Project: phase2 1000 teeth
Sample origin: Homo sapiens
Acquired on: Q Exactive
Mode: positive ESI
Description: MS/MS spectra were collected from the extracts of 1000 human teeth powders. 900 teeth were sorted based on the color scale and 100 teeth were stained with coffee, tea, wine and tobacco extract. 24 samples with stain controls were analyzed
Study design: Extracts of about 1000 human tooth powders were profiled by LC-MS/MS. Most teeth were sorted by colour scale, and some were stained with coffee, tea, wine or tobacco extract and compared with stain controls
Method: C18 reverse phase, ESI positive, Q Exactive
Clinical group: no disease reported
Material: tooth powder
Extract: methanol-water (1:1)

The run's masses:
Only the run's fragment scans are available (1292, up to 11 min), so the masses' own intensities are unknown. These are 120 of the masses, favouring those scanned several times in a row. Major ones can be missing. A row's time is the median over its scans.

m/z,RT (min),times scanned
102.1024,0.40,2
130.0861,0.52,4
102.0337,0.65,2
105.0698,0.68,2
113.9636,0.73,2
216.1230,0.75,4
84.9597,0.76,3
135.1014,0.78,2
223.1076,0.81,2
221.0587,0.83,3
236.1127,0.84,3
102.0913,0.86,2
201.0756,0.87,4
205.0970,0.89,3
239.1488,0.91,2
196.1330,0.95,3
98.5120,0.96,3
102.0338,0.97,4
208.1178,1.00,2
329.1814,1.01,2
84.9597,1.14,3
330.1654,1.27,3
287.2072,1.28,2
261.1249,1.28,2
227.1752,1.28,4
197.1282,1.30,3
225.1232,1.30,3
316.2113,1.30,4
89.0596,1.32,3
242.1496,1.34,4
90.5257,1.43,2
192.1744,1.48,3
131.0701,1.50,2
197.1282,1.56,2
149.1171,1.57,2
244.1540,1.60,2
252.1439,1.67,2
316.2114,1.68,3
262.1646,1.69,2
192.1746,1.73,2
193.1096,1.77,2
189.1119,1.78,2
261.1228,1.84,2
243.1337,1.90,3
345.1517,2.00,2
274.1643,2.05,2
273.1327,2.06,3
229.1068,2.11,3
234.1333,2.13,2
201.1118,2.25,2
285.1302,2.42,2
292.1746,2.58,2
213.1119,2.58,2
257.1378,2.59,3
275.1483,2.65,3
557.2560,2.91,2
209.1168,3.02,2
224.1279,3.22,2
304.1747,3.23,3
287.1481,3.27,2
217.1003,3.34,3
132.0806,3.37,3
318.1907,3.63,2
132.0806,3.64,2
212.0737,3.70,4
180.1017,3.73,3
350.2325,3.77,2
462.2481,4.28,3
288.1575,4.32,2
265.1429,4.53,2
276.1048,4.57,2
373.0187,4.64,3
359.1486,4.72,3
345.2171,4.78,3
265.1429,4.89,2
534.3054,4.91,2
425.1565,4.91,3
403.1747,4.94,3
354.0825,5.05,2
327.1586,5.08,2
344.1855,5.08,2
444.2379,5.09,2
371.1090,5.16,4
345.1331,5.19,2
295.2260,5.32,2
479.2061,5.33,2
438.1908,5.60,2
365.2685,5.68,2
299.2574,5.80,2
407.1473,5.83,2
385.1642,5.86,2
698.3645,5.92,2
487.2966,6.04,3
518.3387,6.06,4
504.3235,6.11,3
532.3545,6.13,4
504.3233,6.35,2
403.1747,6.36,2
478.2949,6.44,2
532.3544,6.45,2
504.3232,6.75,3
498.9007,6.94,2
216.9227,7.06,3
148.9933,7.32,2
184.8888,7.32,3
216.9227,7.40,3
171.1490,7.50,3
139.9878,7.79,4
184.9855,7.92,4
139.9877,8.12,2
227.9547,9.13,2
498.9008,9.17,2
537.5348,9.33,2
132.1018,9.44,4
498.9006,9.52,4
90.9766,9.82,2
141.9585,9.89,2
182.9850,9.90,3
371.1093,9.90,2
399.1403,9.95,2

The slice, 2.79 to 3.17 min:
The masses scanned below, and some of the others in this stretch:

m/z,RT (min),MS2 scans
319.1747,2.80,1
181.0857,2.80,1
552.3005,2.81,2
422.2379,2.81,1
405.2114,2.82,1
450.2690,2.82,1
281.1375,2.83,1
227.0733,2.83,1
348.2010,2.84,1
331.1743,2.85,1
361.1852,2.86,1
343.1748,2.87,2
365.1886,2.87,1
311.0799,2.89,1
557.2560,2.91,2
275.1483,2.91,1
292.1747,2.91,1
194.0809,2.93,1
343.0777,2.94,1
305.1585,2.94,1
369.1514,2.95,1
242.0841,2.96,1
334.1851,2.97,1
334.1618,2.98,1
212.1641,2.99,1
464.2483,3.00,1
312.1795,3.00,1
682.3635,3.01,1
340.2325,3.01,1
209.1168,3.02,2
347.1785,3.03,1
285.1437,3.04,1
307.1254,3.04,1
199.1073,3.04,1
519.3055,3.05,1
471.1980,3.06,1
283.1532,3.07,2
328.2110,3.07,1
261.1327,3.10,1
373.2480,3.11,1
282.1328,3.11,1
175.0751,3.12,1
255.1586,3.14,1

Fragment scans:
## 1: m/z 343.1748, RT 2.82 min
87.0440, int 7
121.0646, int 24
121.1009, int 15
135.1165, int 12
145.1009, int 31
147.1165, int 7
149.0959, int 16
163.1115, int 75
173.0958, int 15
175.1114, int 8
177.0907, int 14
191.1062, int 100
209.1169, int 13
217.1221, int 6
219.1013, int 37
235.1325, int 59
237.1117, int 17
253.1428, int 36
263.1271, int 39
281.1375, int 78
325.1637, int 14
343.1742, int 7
Ion formula C17H27O7+; adduct and structure open.

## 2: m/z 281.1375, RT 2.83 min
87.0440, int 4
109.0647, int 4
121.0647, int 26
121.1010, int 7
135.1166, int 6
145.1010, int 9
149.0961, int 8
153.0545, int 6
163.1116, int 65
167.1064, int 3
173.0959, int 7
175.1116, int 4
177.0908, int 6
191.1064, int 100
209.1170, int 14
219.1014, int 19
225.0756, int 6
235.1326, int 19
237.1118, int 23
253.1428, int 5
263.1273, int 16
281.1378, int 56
Ion formula C15H21O5+; adduct and structure open.

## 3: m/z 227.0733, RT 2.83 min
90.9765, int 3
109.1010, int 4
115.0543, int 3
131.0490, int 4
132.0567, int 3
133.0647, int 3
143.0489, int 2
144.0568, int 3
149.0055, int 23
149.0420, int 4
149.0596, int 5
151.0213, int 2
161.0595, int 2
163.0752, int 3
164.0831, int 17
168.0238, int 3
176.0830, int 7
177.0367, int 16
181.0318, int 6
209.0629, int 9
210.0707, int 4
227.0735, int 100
Ion formula probably C11H15O3S+. This scan alone may not settle the call.

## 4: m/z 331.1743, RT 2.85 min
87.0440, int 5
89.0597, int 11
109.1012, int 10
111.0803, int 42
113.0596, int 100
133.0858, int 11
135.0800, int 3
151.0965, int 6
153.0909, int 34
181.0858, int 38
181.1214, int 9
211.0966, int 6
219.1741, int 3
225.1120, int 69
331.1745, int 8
Ion formula probably C16H27O7+.

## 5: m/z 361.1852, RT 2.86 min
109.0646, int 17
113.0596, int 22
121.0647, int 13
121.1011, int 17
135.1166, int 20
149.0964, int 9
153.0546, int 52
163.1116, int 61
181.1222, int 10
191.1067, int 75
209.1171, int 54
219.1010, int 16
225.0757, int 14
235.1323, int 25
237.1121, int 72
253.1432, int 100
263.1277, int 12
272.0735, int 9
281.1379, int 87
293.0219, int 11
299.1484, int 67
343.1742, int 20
Ion formula C17H29O8+; adduct and structure open.

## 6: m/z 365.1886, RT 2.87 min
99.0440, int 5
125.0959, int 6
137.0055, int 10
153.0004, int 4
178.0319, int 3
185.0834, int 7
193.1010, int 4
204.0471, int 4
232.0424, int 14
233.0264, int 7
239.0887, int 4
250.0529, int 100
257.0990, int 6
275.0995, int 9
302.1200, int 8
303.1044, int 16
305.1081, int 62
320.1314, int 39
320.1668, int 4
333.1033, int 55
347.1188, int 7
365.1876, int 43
Mass differences fit C2H7N to 320.1314. By mass alone: 125.0959 C8H13O+.

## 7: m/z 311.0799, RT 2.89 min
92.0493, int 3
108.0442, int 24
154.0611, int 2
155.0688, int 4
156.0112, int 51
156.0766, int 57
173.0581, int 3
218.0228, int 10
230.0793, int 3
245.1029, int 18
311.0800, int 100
[M+H]+, C12H14N4O4S, COc1cc(NS(=O)(=O)c2ccc(N)cc2)nc(OC)n1, Sulfadimethoxine [level 2]

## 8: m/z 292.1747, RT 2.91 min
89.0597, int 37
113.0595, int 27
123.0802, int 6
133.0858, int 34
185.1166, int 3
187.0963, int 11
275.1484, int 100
Ion formula C13H26NO6+; adduct and structure open.

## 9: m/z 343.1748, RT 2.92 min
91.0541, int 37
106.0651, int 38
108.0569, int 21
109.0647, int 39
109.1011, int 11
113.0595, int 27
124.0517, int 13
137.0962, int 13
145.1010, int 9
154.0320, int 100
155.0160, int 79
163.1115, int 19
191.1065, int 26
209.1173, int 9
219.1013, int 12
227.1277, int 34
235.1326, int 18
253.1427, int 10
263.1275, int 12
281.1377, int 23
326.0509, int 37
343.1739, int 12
Ion C17H27O7+, likely [M+H]+ of C17H26O7; structure open. This scan alone may not settle the call.

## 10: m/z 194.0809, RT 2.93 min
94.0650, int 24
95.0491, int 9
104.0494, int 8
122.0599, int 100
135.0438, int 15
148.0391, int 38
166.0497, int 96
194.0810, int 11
Ion C10H12NO3+, likely [M+H]+ of C10H11NO3; structure open.

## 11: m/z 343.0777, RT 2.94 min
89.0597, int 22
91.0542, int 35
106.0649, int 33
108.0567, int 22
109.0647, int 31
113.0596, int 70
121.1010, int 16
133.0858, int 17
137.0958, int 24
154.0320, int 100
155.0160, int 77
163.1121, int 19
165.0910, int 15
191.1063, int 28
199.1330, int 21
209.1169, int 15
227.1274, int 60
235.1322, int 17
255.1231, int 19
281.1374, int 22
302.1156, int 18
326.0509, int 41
Ion formula probably C14H19N2O4S2+.

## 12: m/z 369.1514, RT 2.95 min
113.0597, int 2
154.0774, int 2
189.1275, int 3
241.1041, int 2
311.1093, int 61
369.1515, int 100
Ion C16H26NaO8+, likely [M+Na]+ of C16H26O8; structure open.
Possible structures for C16H26O8 [M+Na]+ (probability): C=C(C)C(=O)OCCOC(=O)CCCC1C(O)OC(C)(C)OC1O 0.07 | C=C(C)C(=O)OCCOCCOCCOCCOC(=O)CC(C)=O 0.03 | C=C(C)C(=O)OCCOCCOCCOC(=O)C1COC(C)(C)O1 (in silico) 0.03 | something else 0.87

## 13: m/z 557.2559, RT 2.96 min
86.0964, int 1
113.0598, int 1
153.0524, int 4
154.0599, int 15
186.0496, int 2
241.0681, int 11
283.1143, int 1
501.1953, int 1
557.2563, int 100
Tentative formulas, best first: C25H42NaO12+, score 0.53. Top candidate: [M+Na]+ of C25H42O12. By mass alone: 113.0598 C6H9O2+.

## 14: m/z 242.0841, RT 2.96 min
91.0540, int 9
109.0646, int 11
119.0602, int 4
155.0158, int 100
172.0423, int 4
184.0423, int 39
Ion C11H16NO3S+, likely [M+H]+ of C11H15NO3S; structure open.

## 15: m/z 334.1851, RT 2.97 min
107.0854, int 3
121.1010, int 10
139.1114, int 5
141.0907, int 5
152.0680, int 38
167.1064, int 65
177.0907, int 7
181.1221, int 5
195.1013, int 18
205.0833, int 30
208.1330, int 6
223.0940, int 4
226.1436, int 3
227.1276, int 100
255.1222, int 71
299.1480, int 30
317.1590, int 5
Ion C15H28NO7+, likely [M+NH4]+ of C15H24O7; structure open.

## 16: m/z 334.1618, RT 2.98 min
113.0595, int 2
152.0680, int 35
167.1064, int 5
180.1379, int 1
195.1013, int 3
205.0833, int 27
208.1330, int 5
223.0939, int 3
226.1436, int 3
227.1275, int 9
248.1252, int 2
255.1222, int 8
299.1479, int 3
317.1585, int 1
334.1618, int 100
Ion formula probably C16H25NNaO5+.

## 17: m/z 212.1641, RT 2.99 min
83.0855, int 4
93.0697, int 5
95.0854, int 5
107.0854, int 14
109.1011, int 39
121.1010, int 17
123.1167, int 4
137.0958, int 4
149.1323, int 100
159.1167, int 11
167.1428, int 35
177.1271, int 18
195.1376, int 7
Ion formula C12H22NO2+; adduct and structure open.

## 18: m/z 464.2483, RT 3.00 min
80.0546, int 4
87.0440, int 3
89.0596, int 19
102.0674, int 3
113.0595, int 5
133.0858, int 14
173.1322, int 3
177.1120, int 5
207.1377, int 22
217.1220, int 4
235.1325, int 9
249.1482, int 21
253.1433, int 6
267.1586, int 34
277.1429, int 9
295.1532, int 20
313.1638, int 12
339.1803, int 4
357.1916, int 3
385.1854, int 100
Ion C21H38NO10+, likely [M+NH4]+ of C21H34O10; structure open.

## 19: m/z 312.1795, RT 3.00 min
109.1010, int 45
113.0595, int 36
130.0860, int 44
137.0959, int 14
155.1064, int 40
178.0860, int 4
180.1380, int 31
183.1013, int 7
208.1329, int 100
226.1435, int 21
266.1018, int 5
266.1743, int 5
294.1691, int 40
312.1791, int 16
Ion formula C16H26NO5+; adduct and structure open. Class: Carboxylic acids and derivatives.

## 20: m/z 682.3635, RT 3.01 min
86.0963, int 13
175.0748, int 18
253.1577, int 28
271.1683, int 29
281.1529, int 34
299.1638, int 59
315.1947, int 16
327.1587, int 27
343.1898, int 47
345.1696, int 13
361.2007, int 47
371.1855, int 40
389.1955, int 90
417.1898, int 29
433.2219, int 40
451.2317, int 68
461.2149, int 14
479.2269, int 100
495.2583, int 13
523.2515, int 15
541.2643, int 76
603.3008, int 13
By mass alone: 86.0963 C5H12N+.

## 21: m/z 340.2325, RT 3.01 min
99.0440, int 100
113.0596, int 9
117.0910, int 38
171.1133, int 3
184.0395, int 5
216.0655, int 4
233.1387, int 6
Ion C15H34NO7+, likely [M+NH4]+ of C15H30O7; structure open.
Possible structures for C15H30O7 [M+NH4]+ (probability): CCOCCOCCOCCC(=O)OCCOCCOCC (in silico) 0.13 | CCOCCOCCOCCOCCOCCC(=O)OCC 0.10 | CCOCCOCCOCCOCCOCCOCC1CO1 0.10 | something else 0.67

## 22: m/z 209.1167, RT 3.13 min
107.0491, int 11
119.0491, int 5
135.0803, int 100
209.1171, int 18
Ion formula C12H17O3+; adduct and structure open.

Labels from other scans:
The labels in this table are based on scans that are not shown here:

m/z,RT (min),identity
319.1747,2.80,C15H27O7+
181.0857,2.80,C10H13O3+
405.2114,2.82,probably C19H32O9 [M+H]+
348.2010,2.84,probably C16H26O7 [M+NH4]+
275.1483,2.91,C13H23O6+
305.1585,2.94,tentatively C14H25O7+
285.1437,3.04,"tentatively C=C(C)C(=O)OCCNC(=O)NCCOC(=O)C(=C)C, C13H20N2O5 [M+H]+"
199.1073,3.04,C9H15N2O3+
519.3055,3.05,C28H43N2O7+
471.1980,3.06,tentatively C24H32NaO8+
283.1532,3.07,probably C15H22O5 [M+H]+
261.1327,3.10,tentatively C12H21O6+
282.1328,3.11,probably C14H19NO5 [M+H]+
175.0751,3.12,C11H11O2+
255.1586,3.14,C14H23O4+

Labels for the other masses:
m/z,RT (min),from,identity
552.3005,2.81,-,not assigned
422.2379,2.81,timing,probably [M+NH4]+ of the molecule that gives 405.2114 (C19H32O9)
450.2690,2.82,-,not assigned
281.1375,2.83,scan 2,C15H21O5+
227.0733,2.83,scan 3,tentatively C11H15O3S+
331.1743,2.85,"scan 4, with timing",probably [M+H]+ of the molecule that gives 348.2010 (C16H26O7)
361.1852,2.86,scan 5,C17H29O8+
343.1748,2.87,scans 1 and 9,probably C17H26O7 [M+H]+
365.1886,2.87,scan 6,not assigned
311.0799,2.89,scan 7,"putatively Sulfadimethoxine, C12H14N4O4S [M+H]+, often an added standard"
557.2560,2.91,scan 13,not assigned
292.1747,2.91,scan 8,C13H26NO6+
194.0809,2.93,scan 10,probably C10H11NO3 [M+H]+
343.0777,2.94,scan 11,tentatively C14H19N2O4S2+
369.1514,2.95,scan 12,probably C16H26O8 [M+Na]+
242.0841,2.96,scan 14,probably C11H15NO3S [M+H]+
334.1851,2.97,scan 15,probably C15H24O7 [M+NH4]+
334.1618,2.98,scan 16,tentatively C16H25NNaO5+
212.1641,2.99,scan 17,C12H22NO2+
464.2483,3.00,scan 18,probably C21H34O10 [M+NH4]+
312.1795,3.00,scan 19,C16H26NO5+
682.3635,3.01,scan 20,not assigned
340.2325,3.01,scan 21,probably C15H30O7 [M+NH4]+
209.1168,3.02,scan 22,C12H17O3+
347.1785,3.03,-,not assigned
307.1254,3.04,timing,probably [M+Na]+ of the molecule that gives 285.1437 (tentatively C=C(C)C(=O)OCCNC(=O)NCCOC(=O)C(=C)C)
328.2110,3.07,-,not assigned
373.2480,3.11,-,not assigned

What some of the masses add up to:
- At 2.82 min, 2 masses probably come from one molecule, C19H32O9: 405.2114 [M+H]+ and 422.2379 [M+NH4]+.
- At 2.84 min, 2 masses probably come from one molecule, C16H26O7: 348.2010 [M+NH4]+ and 331.1743 [M+H]+.
- At 3.04 min, 2 masses probably come from one molecule, tentatively C=C(C)C(=O)OCCNC(=O)NCCOC(=O)C(=C)C (C13H20N2O5): 285.1437 [M+H]+ and 307.1254 [M+Na]+.